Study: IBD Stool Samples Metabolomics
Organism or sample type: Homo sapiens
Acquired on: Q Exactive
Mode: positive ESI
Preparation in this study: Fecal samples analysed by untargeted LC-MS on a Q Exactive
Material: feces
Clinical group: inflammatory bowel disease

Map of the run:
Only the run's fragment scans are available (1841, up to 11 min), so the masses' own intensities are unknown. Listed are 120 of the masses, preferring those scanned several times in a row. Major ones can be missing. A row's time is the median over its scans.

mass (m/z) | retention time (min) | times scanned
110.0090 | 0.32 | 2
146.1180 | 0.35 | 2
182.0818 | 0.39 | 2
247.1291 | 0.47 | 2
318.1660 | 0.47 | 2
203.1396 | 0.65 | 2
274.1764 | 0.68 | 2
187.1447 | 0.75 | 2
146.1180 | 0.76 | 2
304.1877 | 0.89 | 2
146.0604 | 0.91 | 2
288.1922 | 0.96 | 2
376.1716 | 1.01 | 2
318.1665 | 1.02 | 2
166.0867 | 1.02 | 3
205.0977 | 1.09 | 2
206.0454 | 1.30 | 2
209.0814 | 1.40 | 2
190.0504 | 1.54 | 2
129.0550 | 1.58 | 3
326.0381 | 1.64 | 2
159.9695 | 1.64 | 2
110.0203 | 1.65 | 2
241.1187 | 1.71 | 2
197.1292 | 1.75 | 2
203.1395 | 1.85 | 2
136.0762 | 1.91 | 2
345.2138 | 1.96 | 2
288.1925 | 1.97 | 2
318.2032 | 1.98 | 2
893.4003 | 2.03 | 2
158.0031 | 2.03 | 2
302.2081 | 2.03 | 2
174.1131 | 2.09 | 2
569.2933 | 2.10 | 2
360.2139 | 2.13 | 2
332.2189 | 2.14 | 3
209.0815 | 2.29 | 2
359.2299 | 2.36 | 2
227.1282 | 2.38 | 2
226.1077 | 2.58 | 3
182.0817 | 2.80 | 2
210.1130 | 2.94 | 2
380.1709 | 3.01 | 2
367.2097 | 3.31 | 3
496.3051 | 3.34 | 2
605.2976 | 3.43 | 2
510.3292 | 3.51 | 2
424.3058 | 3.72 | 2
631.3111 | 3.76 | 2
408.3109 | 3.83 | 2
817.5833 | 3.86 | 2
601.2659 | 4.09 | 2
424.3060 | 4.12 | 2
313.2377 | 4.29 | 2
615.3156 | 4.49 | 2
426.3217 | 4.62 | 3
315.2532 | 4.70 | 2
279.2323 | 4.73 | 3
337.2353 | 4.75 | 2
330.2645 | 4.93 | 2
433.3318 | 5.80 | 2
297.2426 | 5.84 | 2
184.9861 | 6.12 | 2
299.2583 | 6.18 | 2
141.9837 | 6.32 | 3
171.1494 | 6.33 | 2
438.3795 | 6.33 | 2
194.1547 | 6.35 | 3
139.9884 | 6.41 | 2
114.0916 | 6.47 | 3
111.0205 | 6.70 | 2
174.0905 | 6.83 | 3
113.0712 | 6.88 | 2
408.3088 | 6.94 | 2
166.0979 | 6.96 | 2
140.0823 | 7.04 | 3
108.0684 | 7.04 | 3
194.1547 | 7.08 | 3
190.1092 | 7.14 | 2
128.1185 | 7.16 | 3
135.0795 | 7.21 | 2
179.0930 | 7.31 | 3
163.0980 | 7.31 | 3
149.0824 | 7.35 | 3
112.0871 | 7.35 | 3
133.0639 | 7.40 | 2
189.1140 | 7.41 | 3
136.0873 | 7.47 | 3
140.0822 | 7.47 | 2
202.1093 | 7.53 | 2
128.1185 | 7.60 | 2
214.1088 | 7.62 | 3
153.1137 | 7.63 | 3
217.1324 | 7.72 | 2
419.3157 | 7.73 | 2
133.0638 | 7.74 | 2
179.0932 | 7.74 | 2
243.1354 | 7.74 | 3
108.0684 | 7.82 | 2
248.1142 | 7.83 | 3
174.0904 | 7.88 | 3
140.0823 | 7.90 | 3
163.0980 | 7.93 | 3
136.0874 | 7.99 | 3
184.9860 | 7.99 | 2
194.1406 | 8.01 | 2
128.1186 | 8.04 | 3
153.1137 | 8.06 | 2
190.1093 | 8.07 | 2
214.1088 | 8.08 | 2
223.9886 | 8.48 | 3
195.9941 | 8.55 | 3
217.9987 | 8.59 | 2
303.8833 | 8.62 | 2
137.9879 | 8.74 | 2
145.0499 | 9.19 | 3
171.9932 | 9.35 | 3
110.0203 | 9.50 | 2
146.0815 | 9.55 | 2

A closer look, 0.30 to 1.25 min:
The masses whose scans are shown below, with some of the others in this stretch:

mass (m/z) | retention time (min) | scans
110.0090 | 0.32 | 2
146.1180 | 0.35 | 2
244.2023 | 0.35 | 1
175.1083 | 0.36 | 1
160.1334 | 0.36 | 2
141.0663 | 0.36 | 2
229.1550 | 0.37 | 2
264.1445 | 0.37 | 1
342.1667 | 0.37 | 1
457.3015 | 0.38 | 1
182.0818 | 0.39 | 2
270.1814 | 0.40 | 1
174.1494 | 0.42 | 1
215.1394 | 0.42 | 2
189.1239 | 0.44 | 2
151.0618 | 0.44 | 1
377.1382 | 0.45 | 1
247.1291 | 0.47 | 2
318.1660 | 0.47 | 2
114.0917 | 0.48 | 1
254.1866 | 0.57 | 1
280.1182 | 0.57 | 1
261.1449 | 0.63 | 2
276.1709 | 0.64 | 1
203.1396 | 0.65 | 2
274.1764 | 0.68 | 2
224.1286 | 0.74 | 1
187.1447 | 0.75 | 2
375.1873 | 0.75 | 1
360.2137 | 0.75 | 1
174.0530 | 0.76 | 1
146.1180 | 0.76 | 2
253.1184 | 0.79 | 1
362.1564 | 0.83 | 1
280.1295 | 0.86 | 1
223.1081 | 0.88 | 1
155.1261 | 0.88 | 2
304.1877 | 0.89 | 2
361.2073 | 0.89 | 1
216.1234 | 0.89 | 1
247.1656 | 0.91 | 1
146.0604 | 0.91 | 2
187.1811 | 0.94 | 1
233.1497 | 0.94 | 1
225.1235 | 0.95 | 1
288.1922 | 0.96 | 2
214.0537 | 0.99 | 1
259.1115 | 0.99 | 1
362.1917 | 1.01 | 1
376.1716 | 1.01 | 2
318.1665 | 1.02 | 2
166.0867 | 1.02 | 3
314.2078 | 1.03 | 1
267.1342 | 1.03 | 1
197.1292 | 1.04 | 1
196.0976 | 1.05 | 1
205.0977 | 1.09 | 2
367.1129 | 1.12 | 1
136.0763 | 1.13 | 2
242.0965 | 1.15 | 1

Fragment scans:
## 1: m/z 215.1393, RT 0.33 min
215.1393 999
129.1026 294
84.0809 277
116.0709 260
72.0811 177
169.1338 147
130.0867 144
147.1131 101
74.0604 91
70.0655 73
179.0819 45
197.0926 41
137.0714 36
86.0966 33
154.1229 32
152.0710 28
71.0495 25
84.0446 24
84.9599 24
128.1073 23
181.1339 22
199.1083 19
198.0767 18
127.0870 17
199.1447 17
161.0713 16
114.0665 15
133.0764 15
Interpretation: Ion formula C10H19N2O3+; adduct and structure open. Class: Carboxylic acids and derivatives. A better scan would help confirm this.
Fragment ions:
  215.1393 C10H19N2O3+ precursor
  199.1083 C9H15N2O3+
  169.1338 C9H17N2O+
  154.1229 C9H16NO+
  152.0710 C8H10NO2+
  147.1131 C6H15N2O2+
  137.0714 C7H9N2O+
  133.0764 C8H9N2+
  130.0867 C6H12NO2+
  129.1026 C6H13N2O+
  128.1073 C7H14NO+
  127.0870 C6H11N2O+
  116.0709 C5H10NO2+
  86.0966 C5H12N+
  84.0809 C5H10N+
  84.0446 C4H6NO+
  74.0604 C3H8NO+
  72.0811 C4H10N+
  71.0495 C4H7O+
  70.0655 C4H8N+

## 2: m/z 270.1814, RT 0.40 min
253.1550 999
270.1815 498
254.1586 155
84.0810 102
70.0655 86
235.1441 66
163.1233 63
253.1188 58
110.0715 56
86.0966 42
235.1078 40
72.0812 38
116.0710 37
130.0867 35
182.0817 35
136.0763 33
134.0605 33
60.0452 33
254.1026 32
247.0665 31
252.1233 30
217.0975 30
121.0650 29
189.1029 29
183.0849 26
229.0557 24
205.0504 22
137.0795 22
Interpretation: Tentatively NCCCCNC(Cc1ccc(O)cc1)C(=O)O or a related isomer (C13H20N2O3, [M+NH4]+).
Possible structures for C13H20N2O3 [M+NH4]+ (probability):
  NCCCCNC(Cc1ccc(O)cc1)C(=O)O, p=35%
  N-(4-aminobutyl)-3-(3,4-dihydroxyphenyl)propanimidic acid, NCCCCNC(=O)CCc1ccc(O)c(O)c1, p=4%
  none of these, p=61%
Fragment ions:
  270.1815 C13H24N3O3+ precursor
  253.1550 C13H21N2O3+
  235.1441 C13H19N2O2+
  163.1233 C10H15N2+
  110.0715 C5H8N3+
  86.0966 C5H12N+
  84.0810 C5H10N+
  70.0655 C4H8N+

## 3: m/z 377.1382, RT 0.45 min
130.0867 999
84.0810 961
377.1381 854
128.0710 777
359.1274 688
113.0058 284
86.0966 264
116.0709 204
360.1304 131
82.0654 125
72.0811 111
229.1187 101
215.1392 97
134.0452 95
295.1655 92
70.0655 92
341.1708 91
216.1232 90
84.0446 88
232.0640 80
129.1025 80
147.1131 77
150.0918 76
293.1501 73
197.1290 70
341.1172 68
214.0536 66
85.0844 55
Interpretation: Mass differences fit H2O to 359.1274. Formula candidates: C15H25N2O7S+, score 0.79. The first would be C15H24N2O7S as [M+H]+. Under C15H25N2O7S+: fragments: 359.1274 C15H23N2O6S+, 341.1172 C15H21N2O5S+, 295.1655 C15H23N2O4+, 293.1501 C15H21N2O4+, 232.0640 C9H14NO4S+, 229.1187 C10H17N2O4+, 216.1232 C10H18NO4+, 215.1392 C10H19N2O3+, 214.0536 C9H12NO3S+, 197.1290 C10H17N2O2+, 150.0918 C9H12NO+, 147.1131 C6H15N2O2+, 134.0452 C4H8NO4+, 130.0867 C6H12NO2+, 129.1025 C6H13N2O+, 128.0710 C6H10NO2+, 116.0709 C5H10NO2+, 113.0058 C5H5OS+, 86.0966 C5H12N+, 84.0810 C5H10N+, 84.0446 C4H6NO+, 82.0654 C5H8N+, 72.0811 C4H10N+, 70.0655 C4H8N+.

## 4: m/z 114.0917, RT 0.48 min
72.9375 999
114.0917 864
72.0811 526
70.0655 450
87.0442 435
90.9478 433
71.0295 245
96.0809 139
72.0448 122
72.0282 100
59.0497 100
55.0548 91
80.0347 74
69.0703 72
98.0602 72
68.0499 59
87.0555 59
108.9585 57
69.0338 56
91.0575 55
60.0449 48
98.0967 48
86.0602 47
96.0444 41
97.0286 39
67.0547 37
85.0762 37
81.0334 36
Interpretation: Ion formula C6H12NO+; adduct and structure open. May be an in-source fragment.

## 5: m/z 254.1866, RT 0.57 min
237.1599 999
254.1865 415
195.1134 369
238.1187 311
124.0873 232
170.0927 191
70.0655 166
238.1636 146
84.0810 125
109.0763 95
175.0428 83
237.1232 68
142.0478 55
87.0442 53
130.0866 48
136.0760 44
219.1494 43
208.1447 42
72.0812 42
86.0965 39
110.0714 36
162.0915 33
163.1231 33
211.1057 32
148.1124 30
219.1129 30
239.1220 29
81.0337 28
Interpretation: Likely formula C13H20N2O2 ([M+NH4]+, ion C13H24N3O2+).
Fragment ions:
  254.1865 C13H24N3O2+ precursor
  237.1599 C13H21N2O2+
  219.1494 C13H19N2O+
  208.1447 C11H18N3O+
  195.1134 C10H15N2O2+
  170.0927 C7H12N3O2+
  136.0760 C8H10NO+
  130.0866 C6H12NO2+
  124.0873 C6H10N3+
  109.0763 C6H9N2+
  87.0442 C4H7O2+
  84.0810 C5H10N+
  72.0812 C4H10N+
  70.0655 C4H8N+

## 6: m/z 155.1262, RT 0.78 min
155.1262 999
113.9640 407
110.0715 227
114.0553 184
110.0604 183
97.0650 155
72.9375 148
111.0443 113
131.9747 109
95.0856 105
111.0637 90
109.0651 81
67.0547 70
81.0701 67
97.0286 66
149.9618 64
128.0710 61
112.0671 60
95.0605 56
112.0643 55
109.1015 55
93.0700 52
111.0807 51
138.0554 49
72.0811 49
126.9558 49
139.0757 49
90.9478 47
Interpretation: Best ion formula, uncertain: C9H16NO+. What was isolated is the M+1 isotope of that ion.

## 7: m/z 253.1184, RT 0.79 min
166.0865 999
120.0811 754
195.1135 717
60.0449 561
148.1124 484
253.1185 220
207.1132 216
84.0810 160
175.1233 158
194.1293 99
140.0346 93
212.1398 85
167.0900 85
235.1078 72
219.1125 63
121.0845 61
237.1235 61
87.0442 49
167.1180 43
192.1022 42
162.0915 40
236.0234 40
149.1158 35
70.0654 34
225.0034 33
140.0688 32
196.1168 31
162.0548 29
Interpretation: Formula C12H16N2O4, ion [M+H]+. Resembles Ser-phe (NC(CO)C(=O)NC(Cc1ccccc1)C(=O)O) but not peak for peak; possibly an isomer.
Fragment ions:
  253.1185 C12H17N2O4+ precursor
  235.1078 C12H15N2O3+
  207.1132 C11H15N2O2+
  195.1135 C10H15N2O2+
  166.0865 C9H12NO2+
  162.0915 C10H12NO+
  120.0811 C8H10N+
  84.0810 C5H10N+
  70.0654 C4H8N+
  60.0449 C2H6NO+

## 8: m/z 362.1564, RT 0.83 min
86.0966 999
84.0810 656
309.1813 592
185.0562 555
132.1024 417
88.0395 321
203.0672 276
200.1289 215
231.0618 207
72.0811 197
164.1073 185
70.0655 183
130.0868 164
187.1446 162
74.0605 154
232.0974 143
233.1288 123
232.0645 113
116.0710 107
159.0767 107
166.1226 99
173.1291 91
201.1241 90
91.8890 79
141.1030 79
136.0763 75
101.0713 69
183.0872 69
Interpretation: Likely formula C14H23N3O8 ([M+H]+, ion C14H24N3O8+). Class: Polypeptides.
Possible structures for C14H23N3O8 [M+H]+ (probability):
  Asp-Asp-Leu, CC(C)CC(NC(=O)C(CC(=O)O)NC(=O)C(N)CC(=O)O)C(=O)O, p=6%
  Asp-Asp-Ile, CCC(C)C(NC(=O)C(CC(=O)O)NC(=O)C(N)CC(=O)O)C(=O)O, p=5%
  none of these, p=89%
Fragment ions:
  233.1288 C13H17N2O2+
  232.0974 C13H14NO3+
  231.0618 C8H11N2O6+
  203.0672 C7H11N2O5+
  201.1241 C9H17N2O3+
  200.1289 C10H18NO3+
  187.1446 C9H19N2O2+
  185.0562 C7H9N2O4+
  183.0872 C6H15O6+
  173.1291 C8H17N2O2+
  166.1226 C10H16NO+
  164.1073 C10H14NO+
  159.0767 C6H11N2O3+
  141.1030 C7H13N2O+
  136.0763 C8H10NO+
  132.1024 C6H14NO2+
  130.0868 C6H12NO2+
  116.0710 C5H10NO2+
  101.0713 C4H9N2O+
  88.0395 C3H6NO2+
  86.0966 C5H12N+
  84.0810 C5H10N+
  74.0605 C3H8NO+
  72.0811 C4H10N+
  70.0655 C4H8N+

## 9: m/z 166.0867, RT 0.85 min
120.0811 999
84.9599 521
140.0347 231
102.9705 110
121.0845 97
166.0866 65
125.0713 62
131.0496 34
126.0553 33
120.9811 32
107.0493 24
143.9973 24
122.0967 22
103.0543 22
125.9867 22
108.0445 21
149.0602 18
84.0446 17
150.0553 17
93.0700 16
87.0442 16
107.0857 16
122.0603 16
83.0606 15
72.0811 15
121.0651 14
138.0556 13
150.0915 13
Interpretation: Ion formula C9H12NO2+; adduct and structure open. May be an in-source fragment.
Fragment ions:
  166.0866 C9H12NO2+ precursor
  120.0811 C8H10N+

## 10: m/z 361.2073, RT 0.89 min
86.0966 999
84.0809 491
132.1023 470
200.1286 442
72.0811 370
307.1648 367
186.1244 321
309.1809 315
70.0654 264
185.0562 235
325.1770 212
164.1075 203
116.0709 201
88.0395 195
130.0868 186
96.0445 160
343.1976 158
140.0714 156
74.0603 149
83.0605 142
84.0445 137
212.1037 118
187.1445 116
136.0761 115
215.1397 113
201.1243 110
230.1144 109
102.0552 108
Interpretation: Likely formula C15H28N4O6 ([M+H]+, ion C15H29N4O6+).
Fragment ions:
  343.1976 C15H27N4O5+
  230.1144 C9H16N3O4+
  215.1397 C10H19N2O3+
  212.1037 C9H14N3O3+
  201.1243 C9H17N2O3+
  200.1286 C10H18NO3+
  187.1445 C9H19N2O2+
  186.1244 C8H16N3O2+
  185.0562 C7H9N2O4+
  164.1075 C10H14NO+
  140.0714 C7H10NO2+
  136.0761 C8H10NO+
  132.1023 C6H14NO2+
  130.0868 C6H12NO2+
  116.0709 C5H10NO2+
  102.0552 C4H8NO2+
  96.0445 C5H6NO+
  88.0395 C3H6NO2+
  86.0966 C5H12N+
  84.0809 C5H10N+
  84.0445 C4H6NO+
  83.0605 C4H7N2+
  74.0603 C3H8NO+
  72.0811 C4H10N+
  70.0654 C4H8N+

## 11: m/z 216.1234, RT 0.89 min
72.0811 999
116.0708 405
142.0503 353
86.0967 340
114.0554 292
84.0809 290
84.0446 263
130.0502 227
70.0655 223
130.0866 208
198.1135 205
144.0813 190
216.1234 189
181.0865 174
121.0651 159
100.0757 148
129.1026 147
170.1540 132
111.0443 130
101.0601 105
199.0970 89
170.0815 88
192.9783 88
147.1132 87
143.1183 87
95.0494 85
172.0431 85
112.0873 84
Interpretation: Likely formula C10H17NO4 ([M+H]+, ion C10H18NO4+).
Fragment ions:
  216.1234 C10H18NO4+ precursor
  199.0970 C10H15O4+
  198.1135 C10H16NO3+
  181.0865 C10H13O3+
  170.0815 C8H12NO3+
  144.0813 C10H10N+
  142.0503 C6H8NO3+
  130.0866 C6H12NO2+
  130.0502 C5H8NO3+
  121.0651 C8H9O+
  116.0708 C5H10NO2+
  114.0554 C5H8NO2+
  111.0443 C6H7O2+
  101.0601 C5H9O2+
  100.0757 C5H10NO+
  95.0494 C6H7O+
  86.0967 C5H12N+
  84.0809 C5H10N+
  84.0446 C4H6NO+
  72.0811 C4H10N+
  70.0655 C4H8N+

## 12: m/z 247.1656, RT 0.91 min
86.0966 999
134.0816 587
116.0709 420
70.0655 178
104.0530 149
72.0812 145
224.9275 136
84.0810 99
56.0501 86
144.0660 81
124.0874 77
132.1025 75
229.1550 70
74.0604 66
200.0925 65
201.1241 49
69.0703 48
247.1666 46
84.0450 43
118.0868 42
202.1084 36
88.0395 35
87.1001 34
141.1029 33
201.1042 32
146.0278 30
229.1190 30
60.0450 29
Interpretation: Ion formula C11H23N2O4+; adduct and structure open. Class: Carboxylic acids and derivatives.
Fragment ions:
  247.1666 C11H23N2O4+ precursor
  229.1550 C11H21N2O3+
  201.1241 C9H17N2O3+
  144.0660 C6H10NO3+
  134.0816 C5H12NO3+
  132.1025 C6H14NO2+
  118.0868 C5H12NO2+
  116.0709 C5H10NO2+
  86.0966 C5H12N+
  84.0810 C5H10N+
  84.0450 C4H6NO+
  74.0604 C3H8NO+
  72.0812 C4H10N+
  70.0655 C4H8N+
  69.0703 C5H9+
  56.0501 C3H6N+

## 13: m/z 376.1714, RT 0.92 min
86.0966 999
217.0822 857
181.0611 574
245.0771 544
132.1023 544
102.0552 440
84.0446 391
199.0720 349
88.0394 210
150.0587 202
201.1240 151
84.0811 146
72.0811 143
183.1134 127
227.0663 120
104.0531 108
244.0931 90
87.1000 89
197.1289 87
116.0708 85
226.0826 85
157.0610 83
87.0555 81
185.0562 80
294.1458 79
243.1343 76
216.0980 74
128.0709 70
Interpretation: Likely formula C15H25N3O8 ([M+H]+, ion C15H26N3O8+). Class: Polypeptides.
Possible structures for C15H25N3O8 [M+H]+ (probability):
  Asp-Glu-Leu, CC(C)CC(NC(=O)C(CCC(=O)O)NC(=O)C(N)CC(=O)O)C(=O)O, p=10%
  Asp-Glu-Ile, CCC(C)C(NC(=O)C(CCC(=O)O)NC(=O)C(N)CC(=O)O)C(=O)O, p=7%
  Glu-Asp-Ile, CCC(C)C(NC(=O)C(CC(=O)O)NC(=O)C(N)CCC(=O)O)C(=O)O, p=4%
  none of these, p=79%
Fragment ions:
  294.1458 C14H20N3O4+
  245.0771 C9H13N2O6+
  244.0931 C9H14N3O5+
  243.1343 C11H19N2O4+
  227.0663 C9H11N2O5+
  226.0826 C9H12N3O4+
  217.0822 C8H13N2O5+
  216.0980 C8H14N3O4+
  201.1240 C9H17N2O3+
  199.0720 C8H11N2O4+
  197.1289 C10H17N2O2+
  185.0562 C7H9N2O4+
  183.1134 C9H15N2O2+
  181.0611 C8H9N2O3+
  157.0610 C6H9N2O3+
  132.1023 C6H14NO2+
  128.0709 C6H10NO2+
  116.0708 C5H10NO2+
  102.0552 C4H8NO2+
  88.0394 C3H6NO2+
  87.0555 C3H7N2O+
  86.0966 C5H12N+
  84.0811 C5H10N+
  84.0446 C4H6NO+
  72.0811 C4H10N+

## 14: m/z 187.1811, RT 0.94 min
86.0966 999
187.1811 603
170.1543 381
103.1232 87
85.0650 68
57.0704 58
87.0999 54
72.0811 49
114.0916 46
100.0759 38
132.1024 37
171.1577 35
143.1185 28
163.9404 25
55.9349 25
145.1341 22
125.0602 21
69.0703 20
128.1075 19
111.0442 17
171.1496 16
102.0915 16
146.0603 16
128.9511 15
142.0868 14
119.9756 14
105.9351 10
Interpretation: Likely formula C10H22N2O ([M+H]+, ion C10H23N2O+).
Possible structures for C10H22N2O [M+H]+ (probability):
  C5:0 Cadaverine, CCCCC(=O)NCCCCCN (in silico), p=6%
  N-(5-aminopentyl)-3-methylbutanamide, CC(C)CC(=O)NCCCCCN (in silico), p=5%
  none of these, p=89%
Fragment ions:
  187.1811 C10H23N2O+ precursor
  170.1543 C10H20NO+
  114.0916 C6H12NO+
  103.1232 C5H15N2+
  86.0966 C5H12N+
  85.0650 C5H9O+
  72.0811 C4H10N+
  57.0704 C4H9+

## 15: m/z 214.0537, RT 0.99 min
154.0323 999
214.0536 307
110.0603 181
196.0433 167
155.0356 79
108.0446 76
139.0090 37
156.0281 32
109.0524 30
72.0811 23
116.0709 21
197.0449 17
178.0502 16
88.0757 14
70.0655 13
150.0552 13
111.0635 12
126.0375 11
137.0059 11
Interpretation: Ion formula C9H12NO3S+; adduct and structure open.
Fragment ions:
  214.0536 C9H12NO3S+ precursor
  196.0433 C9H10NO2S+
  154.0323 C7H8NOS+
  110.0603 C6H8NO+
  108.0446 C6H6NO+

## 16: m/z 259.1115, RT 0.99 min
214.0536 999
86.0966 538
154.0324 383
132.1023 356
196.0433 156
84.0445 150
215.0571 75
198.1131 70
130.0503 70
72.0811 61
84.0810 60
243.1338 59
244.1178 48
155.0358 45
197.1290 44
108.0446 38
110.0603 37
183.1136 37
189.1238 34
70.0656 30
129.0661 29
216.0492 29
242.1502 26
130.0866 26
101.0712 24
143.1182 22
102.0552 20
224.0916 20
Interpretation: Ion formula C11H19N2O3S+; adduct and structure open.
Fragment ions:
  214.0536 C9H12NO3S+
  198.1131 C10H16NO3+
  197.1290 C10H17N2O2+
  196.0433 C9H10NO2S+
  154.0324 C7H8NOS+
  132.1023 C6H14NO2+
  130.0503 C5H8NO3+
  86.0966 C5H12N+
  84.0810 C5H10N+
  84.0445 C4H6NO+
  72.0811 C4H10N+

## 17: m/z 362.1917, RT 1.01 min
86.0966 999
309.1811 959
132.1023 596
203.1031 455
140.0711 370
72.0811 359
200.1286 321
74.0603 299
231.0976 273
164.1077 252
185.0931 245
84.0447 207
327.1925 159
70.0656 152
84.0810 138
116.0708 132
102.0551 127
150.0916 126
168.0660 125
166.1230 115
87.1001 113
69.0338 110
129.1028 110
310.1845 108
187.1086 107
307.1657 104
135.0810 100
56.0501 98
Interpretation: Likely formula C15H27N3O7 ([M+H]+, ion C15H28N3O7+).
Fragment ions:
  231.0976 C9H15N2O5+
  203.1031 C8H15N2O4+
  200.1286 C10H18NO3+
  187.1086 C8H15N2O3+
  185.0931 C8H13N2O3+
  168.0660 C8H10NO3+
  166.1230 C10H16NO+
  164.1077 C10H14NO+
  150.0916 C9H12NO+
  140.0711 C7H10NO2+
  135.0810 C9H11O+
  132.1023 C6H14NO2+
  129.1028 C6H13N2O+
  116.0708 C5H10NO2+
  102.0551 C4H8NO2+
  86.0966 C5H12N+
  84.0810 C5H10N+
  84.0447 C4H6NO+
  74.0603 C3H8NO+
  72.0811 C4H10N+
  70.0656 C4H8N+
  69.0338 C4H5O+
  56.0501 C3H6N+

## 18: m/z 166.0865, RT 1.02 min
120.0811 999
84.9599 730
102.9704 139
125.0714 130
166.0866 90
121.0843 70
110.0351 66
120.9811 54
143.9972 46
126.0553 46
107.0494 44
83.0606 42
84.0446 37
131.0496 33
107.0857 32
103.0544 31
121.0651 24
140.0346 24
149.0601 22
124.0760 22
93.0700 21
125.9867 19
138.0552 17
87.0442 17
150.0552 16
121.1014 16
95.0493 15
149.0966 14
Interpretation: Ion formula C9H12NO2+; adduct and structure open. May be an in-source fragment. Much of the strong signal is not assigned to this ion.

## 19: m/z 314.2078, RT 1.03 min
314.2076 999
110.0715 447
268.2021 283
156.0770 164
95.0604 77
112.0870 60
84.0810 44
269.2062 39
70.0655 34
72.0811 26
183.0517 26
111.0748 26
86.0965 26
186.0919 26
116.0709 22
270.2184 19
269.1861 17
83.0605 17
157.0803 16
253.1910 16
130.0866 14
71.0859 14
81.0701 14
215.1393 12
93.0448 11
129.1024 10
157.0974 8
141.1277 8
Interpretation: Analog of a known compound (CCCCCCCCC(=O)NC(Cc1c[nH]cn1)C(=O)O); mass difference +18.0106, +H2O. Ion formula C15H28N3O4+. Suggests water added: a hydrated form, or a less dehydrated ion of the same compound. The link is tentative.
Fragment ions:
  314.2076 C15H28N3O4+ precursor
  270.2184 C14H28N3O2+
  269.1861 C14H25N2O3+
  268.2021 C14H26N3O2+
  253.1910 C14H25N2O2+
  156.0770 C6H10N3O2+
  141.1277 C9H17O+
  129.1024 C6H13N2O+
  116.0709 C5H10NO2+
  112.0870 C5H10N3+
  110.0715 C5H8N3+
  95.0604 C5H7N2+
  93.0448 C5H5N2+
  86.0965 C5H12N+
  84.0810 C5H10N+
  83.0605 C4H7N2+
  81.0701 C6H9+
  72.0811 C4H10N+
  70.0655 C4H8N+

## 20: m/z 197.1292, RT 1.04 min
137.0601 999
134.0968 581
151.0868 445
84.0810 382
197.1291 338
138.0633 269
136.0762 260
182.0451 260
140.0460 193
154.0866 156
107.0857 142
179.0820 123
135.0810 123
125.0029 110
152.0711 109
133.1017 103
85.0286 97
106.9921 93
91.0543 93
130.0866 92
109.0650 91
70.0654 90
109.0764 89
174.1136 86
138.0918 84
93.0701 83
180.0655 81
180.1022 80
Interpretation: [M+H]+ of C10H16N2O2; best candidate, uncertain: alpha-Amino-1H-pyrrole-1-hexanoic acid, NC(CCCCn1cccc1)C(=O)O. A better scan would help confirm this.
Possible structures for C10H16N2O2 [M+H]+ (probability):
  alpha-Amino-1H-pyrrole-1-hexanoic acid, NC(CCCCn1cccc1)C(=O)O, p=56%
  none of these, p=44%
Fragment ions:
  197.1291 C10H17N2O2+ precursor
  180.1022 C10H14NO2+
  154.0866 C8H12NO2+
  152.0711 C8H10NO2+
  151.0868 C8H11N2O+
  138.0918 C8H12NO+
  137.0601 C8H9O2+
  136.0762 C8H10NO+
  135.0810 C9H11O+
  134.0968 C9H12N+
  130.0866 C6H12NO2+
  109.0764 C6H9N2+
  109.0650 C7H9O+
  107.0857 C8H11+
  93.0701 C7H9+
  91.0543 C7H7+
  85.0286 C4H5O2+
  84.0810 C5H10N+
  70.0654 C4H8N+

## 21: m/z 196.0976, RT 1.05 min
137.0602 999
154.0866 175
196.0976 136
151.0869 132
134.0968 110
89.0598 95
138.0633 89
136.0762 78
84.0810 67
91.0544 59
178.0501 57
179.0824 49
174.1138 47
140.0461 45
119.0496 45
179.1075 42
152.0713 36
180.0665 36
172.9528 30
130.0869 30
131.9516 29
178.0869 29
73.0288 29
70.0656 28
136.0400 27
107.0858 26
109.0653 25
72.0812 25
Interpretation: Formula C10H13NO3, ion [M+H]+. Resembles N-Acetyldopamine (CC(=O)NCCc1ccc(O)c(O)c1) but not peak for peak; possibly an isomer.
Fragment ions:
  196.0976 C10H14NO3+ precursor
  154.0866 C8H12NO2+
  137.0602 C8H9O2+
  119.0496 C8H7O+
  109.0653 C7H9O+
  91.0544 C7H7+
  89.0598 C4H9O2+

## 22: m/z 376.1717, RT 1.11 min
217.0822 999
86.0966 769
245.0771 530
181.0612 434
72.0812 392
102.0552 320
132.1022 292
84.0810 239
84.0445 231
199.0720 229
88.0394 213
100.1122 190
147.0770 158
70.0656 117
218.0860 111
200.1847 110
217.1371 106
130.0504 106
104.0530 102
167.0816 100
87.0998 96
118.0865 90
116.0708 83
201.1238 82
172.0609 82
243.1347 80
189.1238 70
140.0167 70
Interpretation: Likely formula C15H25N3O8 ([M+H]+, ion C15H26N3O8+). Class: Polypeptides.
Possible structures for C15H25N3O8 [M+H]+ (probability):
  Asp-Glu-Ile, CCC(C)C(NC(=O)C(CCC(=O)O)NC(=O)C(N)CC(=O)O)C(=O)O, p=12%
  Asp-Glu-Leu, CC(C)CC(NC(=O)C(CCC(=O)O)NC(=O)C(N)CC(=O)O)C(=O)O, p=10%
  Glu-Asp-Leu, CC(C)CC(NC(=O)C(CC(=O)O)NC(=O)C(N)CCC(=O)O)C(=O)O, p=3%
  none of these, p=75%
Fragment ions:
  245.0771 C9H13N2O6+
  243.1347 C11H19N2O4+
  217.0822 C8H13N2O5+
  201.1238 C9H17N2O3+
  199.0720 C8H11N2O4+
  189.1238 C8H17N2O3+
  181.0612 C8H9N2O3+
  172.0609 C7H10NO4+
  167.0816 C8H11N2O2+
  147.0770 C5H11N2O3+
  132.1022 C6H14NO2+
  130.0504 C5H8NO3+
  118.0865 C5H12NO2+
  116.0708 C5H10NO2+
  102.0552 C4H8NO2+
  100.1122 C6H14N+
  88.0394 C3H6NO2+
  86.0966 C5H12N+
  84.0810 C5H10N+
  84.0445 C4H6NO+
  72.0812 C4H10N+
  70.0656 C4H8N+

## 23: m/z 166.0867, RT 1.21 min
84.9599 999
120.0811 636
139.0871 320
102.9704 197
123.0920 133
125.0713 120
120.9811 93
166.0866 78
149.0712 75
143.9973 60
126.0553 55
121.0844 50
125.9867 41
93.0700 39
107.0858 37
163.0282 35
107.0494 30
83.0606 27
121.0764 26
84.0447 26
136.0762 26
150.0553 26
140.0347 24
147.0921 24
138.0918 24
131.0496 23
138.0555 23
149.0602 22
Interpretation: Ion formula C9H12NO2+; adduct and structure open. Much of the strong signal is not assigned to this ion.

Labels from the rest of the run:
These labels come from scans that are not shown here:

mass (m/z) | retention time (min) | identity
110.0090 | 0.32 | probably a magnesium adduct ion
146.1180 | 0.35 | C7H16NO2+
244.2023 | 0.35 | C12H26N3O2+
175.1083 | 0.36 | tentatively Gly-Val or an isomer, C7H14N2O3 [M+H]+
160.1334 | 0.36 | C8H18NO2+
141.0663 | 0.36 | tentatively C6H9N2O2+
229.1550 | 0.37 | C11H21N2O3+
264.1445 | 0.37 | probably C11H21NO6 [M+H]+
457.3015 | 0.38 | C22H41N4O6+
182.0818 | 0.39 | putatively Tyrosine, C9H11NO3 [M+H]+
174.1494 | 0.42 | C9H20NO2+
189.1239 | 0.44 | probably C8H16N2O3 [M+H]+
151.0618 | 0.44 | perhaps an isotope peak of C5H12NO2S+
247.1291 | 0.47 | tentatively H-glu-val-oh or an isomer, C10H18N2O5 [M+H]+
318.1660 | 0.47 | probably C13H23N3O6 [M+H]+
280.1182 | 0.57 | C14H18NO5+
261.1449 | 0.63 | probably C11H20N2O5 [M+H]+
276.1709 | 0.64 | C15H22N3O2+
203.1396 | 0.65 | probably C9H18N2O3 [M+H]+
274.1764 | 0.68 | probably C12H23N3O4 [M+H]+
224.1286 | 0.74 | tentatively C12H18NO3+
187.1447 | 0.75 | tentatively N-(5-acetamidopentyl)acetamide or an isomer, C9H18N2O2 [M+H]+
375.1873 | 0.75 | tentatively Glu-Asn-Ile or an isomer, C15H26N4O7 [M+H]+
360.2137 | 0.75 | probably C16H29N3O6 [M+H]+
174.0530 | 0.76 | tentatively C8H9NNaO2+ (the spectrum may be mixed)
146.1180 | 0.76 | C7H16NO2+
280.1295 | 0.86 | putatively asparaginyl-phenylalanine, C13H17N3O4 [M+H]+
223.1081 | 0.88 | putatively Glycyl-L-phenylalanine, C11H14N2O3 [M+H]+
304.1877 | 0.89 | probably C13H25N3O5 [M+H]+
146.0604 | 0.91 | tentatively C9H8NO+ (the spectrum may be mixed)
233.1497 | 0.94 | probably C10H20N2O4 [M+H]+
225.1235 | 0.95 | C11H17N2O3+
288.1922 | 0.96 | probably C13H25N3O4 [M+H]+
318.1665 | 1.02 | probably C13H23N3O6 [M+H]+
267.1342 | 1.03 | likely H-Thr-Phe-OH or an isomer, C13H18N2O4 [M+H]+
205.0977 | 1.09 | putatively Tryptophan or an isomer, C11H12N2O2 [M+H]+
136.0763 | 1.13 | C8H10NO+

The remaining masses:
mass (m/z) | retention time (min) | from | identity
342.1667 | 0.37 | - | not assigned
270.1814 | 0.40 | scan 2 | tentatively NCCCCNC(Cc1ccc(O)cc1)C(=O)O or an isomer, C13H20N2O3 [M+NH4]+
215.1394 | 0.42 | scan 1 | probably C10H19N2O3+
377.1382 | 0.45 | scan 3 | not assigned
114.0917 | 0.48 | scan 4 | probably C6H12NO+
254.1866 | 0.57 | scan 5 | probably C13H20N2O2 [M+NH4]+
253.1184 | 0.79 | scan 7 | tentatively Ser-phe or an isomer, C12H16N2O4 [M+H]+
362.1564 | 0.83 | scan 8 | probably C14H23N3O8 [M+H]+
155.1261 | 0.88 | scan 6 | perhaps an isotope peak of C9H16NO+
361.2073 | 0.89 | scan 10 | probably C15H28N4O6 [M+H]+
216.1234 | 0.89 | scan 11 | probably C10H17NO4 [M+H]+
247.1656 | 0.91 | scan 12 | C11H23N2O4+
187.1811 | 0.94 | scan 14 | probably C10H22N2O [M+H]+
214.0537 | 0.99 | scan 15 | C9H12NO3S+
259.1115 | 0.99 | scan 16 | C11H19N2O3S+
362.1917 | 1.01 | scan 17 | probably C15H27N3O7 [M+H]+
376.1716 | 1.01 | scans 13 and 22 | probably C15H25N3O8 [M+H]+
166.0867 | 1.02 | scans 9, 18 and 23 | C9H12NO2+
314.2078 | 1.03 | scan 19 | C15H28N3O4+
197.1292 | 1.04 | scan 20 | tentatively alpha-Amino-1H-pyrrole-1-hexanoic acid, C10H16N2O2 [M+H]+
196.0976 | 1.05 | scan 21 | tentatively N-Acetyldopamine or an isomer, C10H13NO3 [M+H]+
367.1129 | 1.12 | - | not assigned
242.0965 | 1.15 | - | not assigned